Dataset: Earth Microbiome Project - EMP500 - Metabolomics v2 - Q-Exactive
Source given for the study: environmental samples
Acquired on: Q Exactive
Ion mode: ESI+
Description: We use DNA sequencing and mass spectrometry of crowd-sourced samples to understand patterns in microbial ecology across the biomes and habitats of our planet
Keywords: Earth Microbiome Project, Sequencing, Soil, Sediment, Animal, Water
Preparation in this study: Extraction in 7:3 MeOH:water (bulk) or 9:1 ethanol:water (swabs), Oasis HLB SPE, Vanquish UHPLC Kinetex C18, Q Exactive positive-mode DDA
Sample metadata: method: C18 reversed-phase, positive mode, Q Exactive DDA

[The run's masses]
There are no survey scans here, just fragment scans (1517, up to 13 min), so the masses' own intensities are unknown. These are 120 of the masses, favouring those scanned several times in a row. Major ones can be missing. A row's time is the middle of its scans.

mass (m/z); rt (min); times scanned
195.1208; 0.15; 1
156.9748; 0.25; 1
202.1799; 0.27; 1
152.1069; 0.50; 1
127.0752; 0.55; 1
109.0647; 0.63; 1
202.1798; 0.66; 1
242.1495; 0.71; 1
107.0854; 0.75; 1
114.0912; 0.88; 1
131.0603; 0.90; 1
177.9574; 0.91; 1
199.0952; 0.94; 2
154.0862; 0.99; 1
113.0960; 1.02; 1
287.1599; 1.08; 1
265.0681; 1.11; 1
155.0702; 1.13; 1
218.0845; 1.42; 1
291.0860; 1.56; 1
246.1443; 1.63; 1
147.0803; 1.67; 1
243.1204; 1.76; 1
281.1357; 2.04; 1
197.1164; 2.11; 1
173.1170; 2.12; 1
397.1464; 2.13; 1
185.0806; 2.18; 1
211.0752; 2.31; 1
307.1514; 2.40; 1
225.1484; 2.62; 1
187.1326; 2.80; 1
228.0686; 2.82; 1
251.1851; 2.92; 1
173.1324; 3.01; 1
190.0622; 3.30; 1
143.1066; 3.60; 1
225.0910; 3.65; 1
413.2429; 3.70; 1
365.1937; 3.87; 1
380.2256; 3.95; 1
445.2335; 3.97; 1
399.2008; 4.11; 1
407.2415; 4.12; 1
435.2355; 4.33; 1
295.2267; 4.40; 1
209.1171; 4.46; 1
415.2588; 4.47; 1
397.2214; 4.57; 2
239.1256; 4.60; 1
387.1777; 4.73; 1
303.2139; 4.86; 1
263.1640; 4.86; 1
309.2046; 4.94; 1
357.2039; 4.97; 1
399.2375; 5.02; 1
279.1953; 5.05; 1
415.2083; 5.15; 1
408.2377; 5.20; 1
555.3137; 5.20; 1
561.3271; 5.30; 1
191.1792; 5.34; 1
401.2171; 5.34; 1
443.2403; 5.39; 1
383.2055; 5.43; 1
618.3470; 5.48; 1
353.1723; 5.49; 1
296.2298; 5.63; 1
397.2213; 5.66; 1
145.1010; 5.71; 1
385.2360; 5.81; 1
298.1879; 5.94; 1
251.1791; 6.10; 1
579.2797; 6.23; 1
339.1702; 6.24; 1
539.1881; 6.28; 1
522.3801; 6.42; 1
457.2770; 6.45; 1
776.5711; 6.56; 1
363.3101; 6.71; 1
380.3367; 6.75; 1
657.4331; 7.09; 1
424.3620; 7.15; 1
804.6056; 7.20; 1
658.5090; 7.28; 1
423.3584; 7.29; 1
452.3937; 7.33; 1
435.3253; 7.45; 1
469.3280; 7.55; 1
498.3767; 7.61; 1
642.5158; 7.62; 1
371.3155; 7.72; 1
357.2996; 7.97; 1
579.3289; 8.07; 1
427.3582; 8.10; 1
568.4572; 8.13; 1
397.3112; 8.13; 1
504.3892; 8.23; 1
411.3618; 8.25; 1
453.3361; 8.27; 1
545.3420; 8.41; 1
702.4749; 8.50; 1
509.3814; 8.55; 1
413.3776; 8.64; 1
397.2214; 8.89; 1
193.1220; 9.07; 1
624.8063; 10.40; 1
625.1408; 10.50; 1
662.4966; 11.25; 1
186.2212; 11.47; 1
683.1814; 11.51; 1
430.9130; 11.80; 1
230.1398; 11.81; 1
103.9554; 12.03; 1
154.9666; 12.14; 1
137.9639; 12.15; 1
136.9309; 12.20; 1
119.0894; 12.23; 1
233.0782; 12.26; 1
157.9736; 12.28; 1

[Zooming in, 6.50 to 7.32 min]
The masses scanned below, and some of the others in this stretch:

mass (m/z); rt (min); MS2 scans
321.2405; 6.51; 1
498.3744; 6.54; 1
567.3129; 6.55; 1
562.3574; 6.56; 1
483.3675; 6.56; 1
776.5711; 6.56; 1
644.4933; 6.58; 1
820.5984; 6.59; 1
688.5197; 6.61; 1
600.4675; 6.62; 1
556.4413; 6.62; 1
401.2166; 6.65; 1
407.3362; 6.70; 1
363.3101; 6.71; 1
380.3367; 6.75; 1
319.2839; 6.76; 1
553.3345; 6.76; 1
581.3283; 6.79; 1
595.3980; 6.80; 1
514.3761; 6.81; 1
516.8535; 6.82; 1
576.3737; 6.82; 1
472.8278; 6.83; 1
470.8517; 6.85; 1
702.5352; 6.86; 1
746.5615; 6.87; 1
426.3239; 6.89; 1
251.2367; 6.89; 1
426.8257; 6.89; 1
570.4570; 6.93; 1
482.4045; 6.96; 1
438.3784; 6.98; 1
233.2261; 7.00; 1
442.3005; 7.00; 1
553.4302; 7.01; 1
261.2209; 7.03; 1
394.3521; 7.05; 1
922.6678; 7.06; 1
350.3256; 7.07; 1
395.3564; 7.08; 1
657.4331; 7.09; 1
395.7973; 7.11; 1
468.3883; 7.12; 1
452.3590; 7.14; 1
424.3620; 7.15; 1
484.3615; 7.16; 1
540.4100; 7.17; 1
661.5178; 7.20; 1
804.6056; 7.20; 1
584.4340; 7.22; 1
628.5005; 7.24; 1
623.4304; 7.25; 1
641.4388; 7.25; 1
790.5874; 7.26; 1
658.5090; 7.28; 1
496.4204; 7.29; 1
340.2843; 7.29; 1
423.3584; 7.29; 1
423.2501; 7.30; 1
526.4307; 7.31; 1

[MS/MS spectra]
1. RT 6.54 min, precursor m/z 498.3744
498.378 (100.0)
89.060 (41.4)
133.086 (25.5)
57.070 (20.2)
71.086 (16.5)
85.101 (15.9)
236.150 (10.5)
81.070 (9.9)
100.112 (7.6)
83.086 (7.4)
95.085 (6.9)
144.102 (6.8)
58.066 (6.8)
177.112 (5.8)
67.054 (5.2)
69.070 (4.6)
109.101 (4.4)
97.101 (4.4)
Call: Fragments with one fitting formula: 144.102 C7H14NO2+, 133.086 C6H13O3+, 109.101 C8H13+, 100.112 C6H14N+, 97.101 C7H13+, 95.085 C7H11+, 89.060 C4H9O2+, 85.101 C6H13+, 83.086 C6H11+, 81.070 C6H9+, 71.086 C5H11+, 69.070 C5H9+, 67.054 C5H7+. Formula: undetermined. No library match.

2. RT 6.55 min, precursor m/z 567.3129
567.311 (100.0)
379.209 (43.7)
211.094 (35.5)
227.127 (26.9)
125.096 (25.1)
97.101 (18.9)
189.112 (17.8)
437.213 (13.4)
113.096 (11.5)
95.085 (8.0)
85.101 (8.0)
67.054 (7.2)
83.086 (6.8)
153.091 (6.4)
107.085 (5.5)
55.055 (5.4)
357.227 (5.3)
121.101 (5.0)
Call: Tentative composition C28H48NaO10+.
Assigned peaks:
- 55.055 = C4H7+
- 67.054 = C5H7+
- 83.086 = C6H11+
- 85.101 = C6H13+
- 95.085 = C7H11+
- 97.101 = C7H13+
- 107.085 = C8H11+
- 113.096 = C7H13O+
- 121.101 = C9H13+
- 125.096 = C8H13O+
- 153.091 = C9H13O2+
- 189.112 = C9H17O4+
- 211.094 = C9H16NaO4+
- 227.127 = C12H19O4+
- 357.227 = C19H33O6+
- 379.209 = C19H32NaO6+
- 567.311 = C28H48NaO10+ precursor

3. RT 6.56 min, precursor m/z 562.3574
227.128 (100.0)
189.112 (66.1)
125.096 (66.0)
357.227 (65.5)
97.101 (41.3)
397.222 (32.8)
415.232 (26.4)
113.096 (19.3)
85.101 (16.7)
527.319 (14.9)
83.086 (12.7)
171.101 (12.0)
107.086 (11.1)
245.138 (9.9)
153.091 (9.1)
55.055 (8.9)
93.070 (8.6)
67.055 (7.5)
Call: Tentative composition C28H52NO10+.
Assigned peaks:
- 55.055 = C4H7+
- 67.055 = C5H7+
- 83.086 = C6H11+
- 85.101 = C6H13+
- 93.070 = C7H9+
- 97.101 = C7H13+
- 107.086 = C8H11+
- 113.096 = C7H13O+
- 125.096 = C8H13O+
- 153.091 = C9H13O2+
- 171.101 = C9H15O3+
- 189.112 = C9H17O4+
- 227.128 = C12H19O4+
- 245.138 = C12H21O5+
- 357.227 = C19H33O6+
- 415.232 = C21H35O8+

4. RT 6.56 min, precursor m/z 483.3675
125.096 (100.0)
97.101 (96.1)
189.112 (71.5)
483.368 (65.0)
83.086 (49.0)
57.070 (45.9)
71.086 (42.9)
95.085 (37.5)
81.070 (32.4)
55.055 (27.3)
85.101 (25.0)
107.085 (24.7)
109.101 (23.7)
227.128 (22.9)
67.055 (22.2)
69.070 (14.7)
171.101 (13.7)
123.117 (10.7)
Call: Tentative formulas, best first: C28H51O6+, score 0.82. The first would be C28H50O6 as [M+H]+. Under C28H51O6+: fragment formulas: 227.128 C12H19O4+, 189.112 C9H17O4+, 171.101 C9H15O3+, 125.096 C8H13O+, 123.117 C9H15+, 109.101 C8H13+, 107.085 C8H11+, 97.101 C7H13+, 95.085 C7H11+, 85.101 C6H13+, 83.086 C6H11+, 81.070 C6H9+, 71.086 C5H11+, 69.070 C5H9+, 67.055 C5H7+, 57.070 C4H9+, 55.055 C4H7+. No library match.

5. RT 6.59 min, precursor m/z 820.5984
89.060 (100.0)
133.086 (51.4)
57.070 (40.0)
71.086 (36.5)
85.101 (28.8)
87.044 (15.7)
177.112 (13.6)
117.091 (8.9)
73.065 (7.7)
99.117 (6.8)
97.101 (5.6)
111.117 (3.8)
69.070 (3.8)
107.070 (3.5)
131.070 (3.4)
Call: C40H86NO15+; most likely C40H82O15 as [M+NH4]+. No structure assigned. Estimated probability 0.88.
Assigned peaks:
- 57.070 = C4H9+
- 71.086 = C5H11+
- 73.065 = C4H9O+
- 85.101 = C6H13+
- 87.044 = C4H7O2+
- 89.060 = C4H9O2+
- 97.101 = C7H13+
- 99.117 = C7H15+
- 117.091 = C6H13O2+
- 133.086 = C6H13O3+
- 177.112 = C8H17O4+
Possible structures for C40H82O15 [M+NH4]+ (probability):
- CCCCCCCCCCCCOCCOCCOCCOCCOCCOCCOCCOCCOCCOCCOCCOCCOCCOCCO 42%
- not listed 58%

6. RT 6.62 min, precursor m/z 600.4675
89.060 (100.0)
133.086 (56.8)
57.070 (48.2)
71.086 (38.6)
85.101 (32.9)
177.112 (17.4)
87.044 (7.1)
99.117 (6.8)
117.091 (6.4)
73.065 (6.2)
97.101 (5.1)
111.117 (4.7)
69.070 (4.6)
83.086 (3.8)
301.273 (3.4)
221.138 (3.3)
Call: [M+NH4]+, C30H62O10, CCCCCCCCCCCCOCCOCCOCCOCCOCCOCCOCCOCCOCCO, Polidocanol [level 2] The spectrum does not place double bonds or branches. (Organic oxygen compounds / Organooxygen compounds).
Assigned peaks:
- 57.070 = C4H9+
- 69.070 = C5H9+
- 71.086 = C5H11+
- 73.065 = C4H9O+
- 83.086 = C6H11+
- 85.101 = C6H13+
- 87.044 = C4H7O2+
- 89.060 = C4H9O2+
- 97.101 = C7H13+
- 99.117 = C7H15+
- 111.117 = C8H15+
- 117.091 = C6H13O2+
- 133.086 = C6H13O3+
- 177.112 = C8H17O4+
- 221.138 = C10H21O5+
- 301.273 = C18H37O3+

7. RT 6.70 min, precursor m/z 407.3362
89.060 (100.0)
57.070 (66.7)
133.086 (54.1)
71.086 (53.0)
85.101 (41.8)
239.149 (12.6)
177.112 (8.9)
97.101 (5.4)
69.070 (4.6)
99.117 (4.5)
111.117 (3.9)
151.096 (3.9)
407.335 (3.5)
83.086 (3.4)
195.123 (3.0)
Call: Laureth-5, C22H46O6, [M+H]+, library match (level 2). SMILES CCCCCCCCCCCCOCCOCCOCCOCCOCCO Branching and double-bond position are not determined by this spectrum. (Organic oxygen compounds / Organooxygen compounds).
Assigned peaks:
- 57.070 = C4H9+
- 69.070 = C5H9+
- 71.086 = C5H11+
- 83.086 = C6H11+
- 85.101 = C6H13+
- 97.101 = C7H13+
- 99.117 = C7H15+
- 111.117 = C8H15+
- 151.096 = C6H15O4+
- 195.123 = C8H19O5+
- 239.149 = C10H23O6+
- 407.335 = C22H47O6+ precursor

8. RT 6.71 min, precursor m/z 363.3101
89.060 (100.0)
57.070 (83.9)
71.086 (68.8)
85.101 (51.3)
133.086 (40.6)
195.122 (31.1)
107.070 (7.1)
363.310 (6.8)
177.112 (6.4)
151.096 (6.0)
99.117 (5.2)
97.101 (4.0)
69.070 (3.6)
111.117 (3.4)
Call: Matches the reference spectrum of 3,6,9,12-Tetraoxatetracosan-1-ol. Formula C20H42O5, ion [M+H]+, structure CCCCCCCCCCCCOCCOCCOCCOCCO. Branching and double-bond position are not determined by this spectrum.
Assigned peaks:
- 57.070 = C4H9+
- 69.070 = C5H9+
- 71.086 = C5H11+
- 85.101 = C6H13+
- 97.101 = C7H13+
- 99.117 = C7H15+
- 107.070 = C4H11O3+
- 111.117 = C8H15+
- 151.096 = C6H15O4+
- 195.122 = C8H19O5+
- 363.310 = C20H43O5+ precursor

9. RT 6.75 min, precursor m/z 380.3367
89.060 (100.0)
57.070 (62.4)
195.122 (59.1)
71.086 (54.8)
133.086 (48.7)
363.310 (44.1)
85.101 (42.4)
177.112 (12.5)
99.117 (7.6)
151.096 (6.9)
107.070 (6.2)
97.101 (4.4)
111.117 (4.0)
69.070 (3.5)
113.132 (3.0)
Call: Elutes with scan 8, and together they fit one molecule, C20H42O5, as [M+H]+ there and [M+NH4]+ here. [M+NH4]+ of C20H42O5; probably 3,6,9,12-Tetraoxatetracosan-1-ol, CCCCCCCCCCCCOCCOCCOCCOCCO or a near isomer. Estimated probability 0.79. Likely class: Organooxygen compounds.
Assigned peaks:
- 57.070 = C4H9+
- 71.086 = C5H11+
- 85.101 = C6H13+
- 97.101 = C7H13+
- 99.117 = C7H15+
- 107.070 = C4H11O3+
- 111.117 = C8H15+
- 151.096 = C6H15O4+
- 195.122 = C8H19O5+
- 363.310 = C20H43O5+ (loss of NH3)

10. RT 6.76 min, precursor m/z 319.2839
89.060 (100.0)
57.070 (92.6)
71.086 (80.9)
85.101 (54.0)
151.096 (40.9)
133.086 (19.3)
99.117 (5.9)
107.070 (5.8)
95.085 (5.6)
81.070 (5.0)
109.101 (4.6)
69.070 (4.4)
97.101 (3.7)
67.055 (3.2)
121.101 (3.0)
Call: Putatively Triethylene Glycol Monododecyl Ether (C18H38O4, [M+H]+): CCCCCCCCCCCCOCCOCCOCCO Branching and double-bond position are not determined by this spectrum.
Assigned peaks:
- 57.070 = C4H9+
- 71.086 = C5H11+
- 85.101 = C6H13+
- 97.101 = C7H13+
- 99.117 = C7H15+
- 107.070 = C4H11O3+
- 151.096 = C6H15O4+

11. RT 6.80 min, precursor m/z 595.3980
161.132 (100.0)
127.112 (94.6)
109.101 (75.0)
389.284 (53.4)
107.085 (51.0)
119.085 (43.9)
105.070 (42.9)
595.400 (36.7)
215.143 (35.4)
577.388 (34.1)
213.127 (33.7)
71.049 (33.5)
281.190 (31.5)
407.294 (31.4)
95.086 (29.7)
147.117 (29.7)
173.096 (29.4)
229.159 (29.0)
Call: Losses from the precursor: H2O to 577.388. Tentative formulas, best first: C37H55O6+, score 0.90; C29H59N2O8S+, score 0.09. Under C37H55O6+: fragments: 577.388 C37H53O5+, 407.294 C28H39O2+, 389.284 C28H37O+, 281.190 C20H25O+, 229.159 C16H21O+, 215.143 C15H19O+, 213.127 C15H17O+, 173.096 C12H13O+, 161.132 C12H17+, 147.117 C11H15+, 127.112 C8H15O+, 119.085 C9H11+, 109.101 C8H13+, 107.085 C8H11+, 105.070 C8H9+, 95.086 C7H11+, 71.049 C4H7O+. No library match.

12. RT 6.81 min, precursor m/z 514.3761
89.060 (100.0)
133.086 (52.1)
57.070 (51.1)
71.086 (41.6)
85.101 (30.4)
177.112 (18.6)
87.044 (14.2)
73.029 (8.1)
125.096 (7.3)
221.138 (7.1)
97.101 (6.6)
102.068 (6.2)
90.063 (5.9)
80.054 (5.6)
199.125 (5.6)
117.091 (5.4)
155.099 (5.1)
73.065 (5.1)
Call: Fragments with one fitting formula: 133.086 C6H13O3+, 125.096 C8H13O+, 117.091 C6H13O2+, 97.101 C7H13+, 89.060 C4H9O2+, 87.044 C4H7O2+, 85.101 C6H13+, 73.065 C4H9O+, 73.029 C3H5O2+, 71.086 C5H11+. Formula: undetermined. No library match.

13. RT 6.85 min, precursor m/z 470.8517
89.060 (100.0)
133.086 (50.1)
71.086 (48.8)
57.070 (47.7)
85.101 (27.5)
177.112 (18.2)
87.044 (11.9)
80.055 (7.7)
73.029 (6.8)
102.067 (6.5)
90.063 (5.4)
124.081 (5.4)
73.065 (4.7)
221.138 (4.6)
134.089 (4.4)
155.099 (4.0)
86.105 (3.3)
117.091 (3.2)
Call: Fragments with one fitting formula: 133.086 C6H13O3+, 89.060 C4H9O2+, 87.044 C4H7O2+, 85.101 C6H13+, 73.029 C3H5O2+, 71.086 C5H11+. Formula: undetermined. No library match.

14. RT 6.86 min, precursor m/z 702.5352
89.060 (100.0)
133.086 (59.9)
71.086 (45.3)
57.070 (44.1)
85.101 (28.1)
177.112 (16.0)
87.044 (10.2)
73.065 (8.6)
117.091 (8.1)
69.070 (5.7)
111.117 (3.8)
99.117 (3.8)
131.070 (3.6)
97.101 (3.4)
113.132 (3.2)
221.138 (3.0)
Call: C35H76NO12+; most likely C35H72O12 as [M+NH4]+. No structure assigned. Estimated probability 0.96. Likely class: Organooxygen compounds.
Assigned peaks:
- 57.070 = C4H9+
- 69.070 = C5H9+
- 71.086 = C5H11+
- 73.065 = C4H9O+
- 85.101 = C6H13+
- 87.044 = C4H7O2+
- 89.060 = C4H9O2+
- 117.091 = C6H13O2+
- 133.086 = C6H13O3+
- 177.112 = C8H17O4+

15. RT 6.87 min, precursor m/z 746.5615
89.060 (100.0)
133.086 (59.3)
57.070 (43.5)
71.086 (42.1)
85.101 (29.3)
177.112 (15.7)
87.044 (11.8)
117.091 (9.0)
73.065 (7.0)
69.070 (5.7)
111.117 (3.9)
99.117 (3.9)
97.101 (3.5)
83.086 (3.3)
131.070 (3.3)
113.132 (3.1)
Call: C37H80NO13+; most likely C37H76O13 as [M+NH4]+. No structure assigned. Estimated probability 0.98. Likely class: Organooxygen compounds.
Assigned peaks:
- 57.070 = C4H9+
- 69.070 = C5H9+
- 71.086 = C5H11+
- 73.065 = C4H9O+
- 85.101 = C6H13+
- 87.044 = C4H7O2+
- 89.060 = C4H9O2+
- 117.091 = C6H13O2+
- 133.086 = C6H13O3+
- 177.112 = C8H17O4+

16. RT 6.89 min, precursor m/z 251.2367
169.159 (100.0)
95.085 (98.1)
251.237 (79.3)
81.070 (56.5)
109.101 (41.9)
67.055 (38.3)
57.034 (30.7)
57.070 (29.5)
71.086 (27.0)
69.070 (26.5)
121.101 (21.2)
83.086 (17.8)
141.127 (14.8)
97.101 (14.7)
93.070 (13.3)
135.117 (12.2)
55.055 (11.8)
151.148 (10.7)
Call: Ion formula C17H31O+; adduct and structure open. Estimated probability 1.00. Likely class: Organooxygen compounds.
Assigned peaks:
- 55.055 = C4H7+
- 57.034 = C3H5O+
- 57.070 = C4H9+
- 67.055 = C5H7+
- 69.070 = C5H9+
- 71.086 = C5H11+
- 81.070 = C6H9+
- 83.086 = C6H11+
- 93.070 = C7H9+
- 95.085 = C7H11+
- 97.101 = C7H13+
- 109.101 = C8H13+
- 121.101 = C9H13+
- 135.117 = C10H15+
- 141.127 = C9H17O+
- 151.148 = C11H19+
- 169.159 = C11H21O+ (loss of C6H10)
- 251.237 = C17H31O+ precursor

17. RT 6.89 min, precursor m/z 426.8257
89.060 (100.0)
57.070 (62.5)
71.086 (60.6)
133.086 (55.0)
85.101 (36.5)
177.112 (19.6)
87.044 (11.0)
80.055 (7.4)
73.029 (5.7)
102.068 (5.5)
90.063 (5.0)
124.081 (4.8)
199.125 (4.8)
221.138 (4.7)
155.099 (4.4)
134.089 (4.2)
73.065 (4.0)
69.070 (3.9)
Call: Fragments with one fitting formula: 133.086 C6H13O3+, 89.060 C4H9O2+, 87.044 C4H7O2+, 85.101 C6H13+, 73.029 C3H5O2+, 71.086 C5H11+. Formula: undetermined. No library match.

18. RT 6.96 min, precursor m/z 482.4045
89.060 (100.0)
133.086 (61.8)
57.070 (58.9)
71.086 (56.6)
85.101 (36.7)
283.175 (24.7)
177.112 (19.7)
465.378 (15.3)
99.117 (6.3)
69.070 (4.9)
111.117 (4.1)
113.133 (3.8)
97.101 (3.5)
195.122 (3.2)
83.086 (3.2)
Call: C25H56NO7+; most likely C25H52O7 as [M+NH4]+. No structure assigned. Estimated probability 0.92.
Assigned peaks:
- 57.070 = C4H9+
- 69.070 = C5H9+
- 71.086 = C5H11+
- 85.101 = C6H13+
- 99.117 = C7H15+
- 111.117 = C8H15+
- 283.175 = C12H27O7+
- 465.378 = C25H53O7+ (loss of NH3)

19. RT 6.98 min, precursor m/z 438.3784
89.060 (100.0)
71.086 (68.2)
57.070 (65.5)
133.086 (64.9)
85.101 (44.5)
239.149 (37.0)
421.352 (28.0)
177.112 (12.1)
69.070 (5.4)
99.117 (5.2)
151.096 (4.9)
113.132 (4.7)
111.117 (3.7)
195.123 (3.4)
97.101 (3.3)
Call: C23H52NO6+; most likely C23H48O6 as [M+NH4]+. No structure assigned. Estimated probability 0.99. Likely class: Organooxygen compounds.
Assigned peaks:
- 57.070 = C4H9+
- 69.070 = C5H9+
- 71.086 = C5H11+
- 85.101 = C6H13+
- 99.117 = C7H15+
- 113.132 = C8H17+
- 151.096 = C6H15O4+
- 239.149 = C10H23O6+
- 421.352 = C23H49O6+ (loss of NH3)

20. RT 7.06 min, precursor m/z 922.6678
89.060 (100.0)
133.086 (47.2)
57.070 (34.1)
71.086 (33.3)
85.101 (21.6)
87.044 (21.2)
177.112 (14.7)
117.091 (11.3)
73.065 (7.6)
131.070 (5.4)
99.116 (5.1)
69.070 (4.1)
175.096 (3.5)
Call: [M+NH4]+ of C45H92O17; a weak lead is CCCCCCCCCCCCCOCCOCCOCCOCCOCCOCCOCCOCCOCCOCCOCCOCCOCCOCCOCCOCCO or something close to it. Estimated probability 0.51.
Assigned peaks:
- 57.070 = C4H9+
- 69.070 = C5H9+
- 71.086 = C5H11+
- 73.065 = C4H9O+
- 85.101 = C6H13+
- 87.044 = C4H7O2+
- 89.060 = C4H9O2+
- 99.116 = C7H15+
- 117.091 = C6H13O2+
- 131.070 = C6H11O3+
- 133.086 = C6H13O3+
- 177.112 = C8H17O4+
Possible structures for C45H92O17 [M+NH4]+ (probability):
- CCCCCCCCCCCCCOCCOCCOCCOCCOCCOCCOCCOCCOCCOCCOCCOCCOCCOCCOCCOCCO 33%
- CC(C)CCCCCCCCCCOCCOCCOCCOCCOCCOCCOCCOCCOCCOCCOCCOCCOCCOCCOCCOCCO 9%
- not listed 58%

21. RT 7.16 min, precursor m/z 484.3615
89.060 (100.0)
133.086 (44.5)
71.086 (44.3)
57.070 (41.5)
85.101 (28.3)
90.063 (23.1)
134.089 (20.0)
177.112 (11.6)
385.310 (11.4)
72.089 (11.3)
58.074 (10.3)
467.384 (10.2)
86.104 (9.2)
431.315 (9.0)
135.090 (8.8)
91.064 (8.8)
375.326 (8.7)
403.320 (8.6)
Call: C27H50NO6+; most likely C27H46O6 as [M+NH4]+. No structure assigned. Estimated probability 0.77.
Assigned peaks:
- 57.070 = C4H9+
- 71.086 = C5H11+
- 85.101 = C6H13+
- 375.326 = C25H43O2+
- 385.310 = C26H41O2+
- 403.320 = C26H43O3+
- 431.315 = C27H43O4+ (loss of 2 H2O + NH3)

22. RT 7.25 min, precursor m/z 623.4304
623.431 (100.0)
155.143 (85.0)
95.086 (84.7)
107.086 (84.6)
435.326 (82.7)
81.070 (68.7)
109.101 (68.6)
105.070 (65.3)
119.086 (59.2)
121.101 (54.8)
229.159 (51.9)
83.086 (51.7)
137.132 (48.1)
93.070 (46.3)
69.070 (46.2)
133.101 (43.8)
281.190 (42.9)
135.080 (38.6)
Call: Tentative composition C39H59O6+. Estimated probability 0.59.
Assigned peaks:
- 69.070 = C5H9+
- 81.070 = C6H9+
- 83.086 = C6H11+
- 93.070 = C7H9+
- 95.086 = C7H11+
- 105.070 = C8H9+
- 107.086 = C8H11+
- 109.101 = C8H13+
- 119.086 = C9H11+
- 121.101 = C9H13+
- 133.101 = C10H13+
- 135.080 = C9H11O+
- 137.132 = C10H17+
- 155.143 = C10H19O+
- 229.159 = C16H21O+
- 281.190 = C20H25O+
- 435.326 = C30H43O2+
- 623.431 = C39H59O6+ precursor

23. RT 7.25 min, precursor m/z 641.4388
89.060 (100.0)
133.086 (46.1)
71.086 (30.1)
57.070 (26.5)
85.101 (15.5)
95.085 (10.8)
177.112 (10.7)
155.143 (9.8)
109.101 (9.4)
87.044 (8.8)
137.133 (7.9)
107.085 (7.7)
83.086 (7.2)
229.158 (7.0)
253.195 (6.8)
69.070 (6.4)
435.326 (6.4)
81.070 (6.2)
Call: Tentative composition C39H61O7+. Another ion of the same compound would help confirm this. Estimated probability 0.83.
Assigned peaks:
- 57.070 = C4H9+
- 69.070 = C5H9+
- 71.086 = C5H11+
- 81.070 = C6H9+
- 83.086 = C6H11+
- 85.101 = C6H13+
- 87.044 = C4H7O2+
- 95.085 = C7H11+
- 107.085 = C8H11+
- 109.101 = C8H13+
- 137.133 = C10H17+
- 155.143 = C10H19O+
- 229.158 = C16H21O+
- 253.195 = C19H25+
- 435.326 = C30H43O2+

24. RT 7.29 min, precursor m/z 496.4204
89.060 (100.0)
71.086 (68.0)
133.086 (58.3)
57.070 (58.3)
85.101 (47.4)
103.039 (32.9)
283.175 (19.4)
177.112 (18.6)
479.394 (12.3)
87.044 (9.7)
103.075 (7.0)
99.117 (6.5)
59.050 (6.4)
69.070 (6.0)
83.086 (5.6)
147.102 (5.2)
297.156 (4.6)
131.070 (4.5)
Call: C26H58NO7+; most likely C26H54O7 as [M+NH4]+. No structure assigned. Estimated probability 0.99. Likely class: Organooxygen compounds.
Assigned peaks:
- 57.070 = C4H9+
- 59.050 = C3H7O+
- 69.070 = C5H9+
- 71.086 = C5H11+
- 83.086 = C6H11+
- 85.101 = C6H13+
- 87.044 = C4H7O2+
- 99.117 = C7H15+
- 103.039 = C4H7O3+
- 103.075 = C5H11O2+
- 131.070 = C6H11O3+
- 147.102 = C7H15O3+
- 283.175 = C12H27O7+
- 479.394 = C26H55O7+ (loss of NH3)
Possible structures for C26H54O7 [M+NH4]+ (probability):
- 3,6,9,12,15,18-Hexaoxadotriacontan-1-ol, CCCCCCCCCCCCCCOCCOCCOCCOCCOCCOCCO 48%
- not listed 52%

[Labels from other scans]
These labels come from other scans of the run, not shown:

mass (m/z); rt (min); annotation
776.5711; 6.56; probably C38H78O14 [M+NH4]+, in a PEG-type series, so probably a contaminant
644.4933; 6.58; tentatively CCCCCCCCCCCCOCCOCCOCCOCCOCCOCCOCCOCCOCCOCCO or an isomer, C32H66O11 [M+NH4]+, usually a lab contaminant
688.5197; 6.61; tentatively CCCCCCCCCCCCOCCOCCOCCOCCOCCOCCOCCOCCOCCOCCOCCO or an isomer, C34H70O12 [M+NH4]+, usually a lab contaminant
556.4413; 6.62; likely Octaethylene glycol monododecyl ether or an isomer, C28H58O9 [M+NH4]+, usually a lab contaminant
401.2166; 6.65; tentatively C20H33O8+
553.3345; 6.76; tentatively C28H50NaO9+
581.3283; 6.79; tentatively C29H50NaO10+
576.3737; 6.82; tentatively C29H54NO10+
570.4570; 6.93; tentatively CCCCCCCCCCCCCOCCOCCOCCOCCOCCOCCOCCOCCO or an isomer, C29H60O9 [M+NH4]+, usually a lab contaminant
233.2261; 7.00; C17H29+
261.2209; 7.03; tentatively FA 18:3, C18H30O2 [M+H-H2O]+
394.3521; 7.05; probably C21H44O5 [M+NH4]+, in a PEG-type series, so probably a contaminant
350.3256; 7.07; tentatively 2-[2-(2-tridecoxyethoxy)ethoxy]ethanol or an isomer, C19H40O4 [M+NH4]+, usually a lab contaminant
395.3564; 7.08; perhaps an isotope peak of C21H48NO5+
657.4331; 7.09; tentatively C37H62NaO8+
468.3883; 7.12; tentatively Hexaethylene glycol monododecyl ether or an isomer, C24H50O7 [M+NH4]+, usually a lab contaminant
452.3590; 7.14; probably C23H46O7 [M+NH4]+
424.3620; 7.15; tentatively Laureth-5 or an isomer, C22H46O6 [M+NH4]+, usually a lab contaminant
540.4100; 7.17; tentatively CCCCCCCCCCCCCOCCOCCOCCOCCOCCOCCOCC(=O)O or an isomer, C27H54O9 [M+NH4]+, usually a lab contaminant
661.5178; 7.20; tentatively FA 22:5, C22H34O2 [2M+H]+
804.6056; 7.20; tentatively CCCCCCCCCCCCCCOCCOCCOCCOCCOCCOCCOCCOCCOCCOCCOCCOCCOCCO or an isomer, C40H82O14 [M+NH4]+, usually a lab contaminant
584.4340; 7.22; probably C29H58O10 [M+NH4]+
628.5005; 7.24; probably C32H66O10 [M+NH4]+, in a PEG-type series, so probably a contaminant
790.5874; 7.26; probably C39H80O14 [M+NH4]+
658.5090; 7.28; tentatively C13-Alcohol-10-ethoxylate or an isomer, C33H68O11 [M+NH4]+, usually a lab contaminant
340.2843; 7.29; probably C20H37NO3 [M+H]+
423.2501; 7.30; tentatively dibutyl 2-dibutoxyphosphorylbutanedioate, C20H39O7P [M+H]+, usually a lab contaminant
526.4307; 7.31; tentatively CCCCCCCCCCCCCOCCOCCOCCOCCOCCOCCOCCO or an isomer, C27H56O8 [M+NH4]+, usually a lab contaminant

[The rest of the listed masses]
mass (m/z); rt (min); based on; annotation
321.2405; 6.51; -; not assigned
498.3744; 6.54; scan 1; not assigned
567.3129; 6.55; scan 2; tentatively C28H48NaO10+
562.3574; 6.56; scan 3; tentatively C28H52NO10+
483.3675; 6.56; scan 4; not assigned
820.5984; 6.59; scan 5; probably C40H82O15 [M+NH4]+, in a PEG-type series, so probably a contaminant
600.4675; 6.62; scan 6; putatively Polidocanol or an isomer, C30H62O10 [M+NH4]+, usually a lab contaminant
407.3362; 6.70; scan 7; putatively Laureth-5 or an isomer, C22H46O6 [M+H]+, usually a lab contaminant
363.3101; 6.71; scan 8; putatively 3,6,9,12-Tetraoxatetracosan-1-ol or an isomer, C20H42O5 [M+H]+, usually a lab contaminant
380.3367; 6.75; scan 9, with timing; probably [M+NH4]+ of the molecule that gives 363.3101 (putatively 3,6,9,12-Tetraoxatetracosan-1-ol or an isomer), usually a lab contaminant
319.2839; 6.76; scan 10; putatively Triethylene Glycol Monododecyl Ether or an isomer, C18H38O4 [M+H]+, usually a lab contaminant
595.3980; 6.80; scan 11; not assigned
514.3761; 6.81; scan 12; not assigned
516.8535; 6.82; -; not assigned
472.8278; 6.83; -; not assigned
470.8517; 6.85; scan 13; not assigned
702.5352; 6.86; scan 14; probably C35H72O12 [M+NH4]+
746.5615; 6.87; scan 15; probably C37H76O13 [M+NH4]+
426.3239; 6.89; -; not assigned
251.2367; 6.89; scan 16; C17H31O+
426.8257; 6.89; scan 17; not assigned
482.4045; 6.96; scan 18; probably C25H52O7 [M+NH4]+, in a PEG-type series, so probably a contaminant
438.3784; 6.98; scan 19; probably C23H48O6 [M+NH4]+, in a PEG-type series, so probably a contaminant
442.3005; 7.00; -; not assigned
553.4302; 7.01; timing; probably [M+H]+ of the molecule that gives 570.4570 (tentatively CCCCCCCCCCCCCOCCOCCOCCOCCOCCOCCOCCOCCO or an isomer), usually a lab contaminant
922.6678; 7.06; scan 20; tentatively CCCCCCCCCCCCCOCCOCCOCCOCCOCCOCCOCCOCCOCCOCCOCCOCCOCCOCCOCCOCCO or an isomer, C45H92O17 [M+NH4]+, usually a lab contaminant
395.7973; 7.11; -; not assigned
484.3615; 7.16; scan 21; probably C27H46O6 [M+NH4]+
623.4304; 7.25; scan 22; tentatively C39H59O6+
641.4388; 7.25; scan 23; tentatively C39H61O7+
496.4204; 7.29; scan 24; probably C26H54O7 [M+NH4]+, in a PEG-type series, so probably a contaminant
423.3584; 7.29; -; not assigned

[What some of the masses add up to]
- At 6.71 min, 2 masses probably come from one molecule, putatively 3,6,9,12-Tetraoxatetracosan-1-ol or an isomer (C20H42O5), usually a lab contaminant: 363.3101 [M+H]+ and 380.3367 [M+NH4]+.
- At 6.93 min, 2 masses probably come from one molecule, tentatively CCCCCCCCCCCCCOCCOCCOCCOCCOCCOCCOCCOCCO or an isomer (C29H60O9), usually a lab contaminant: 570.4570 [M+NH4]+ and 553.4302 [M+H]+.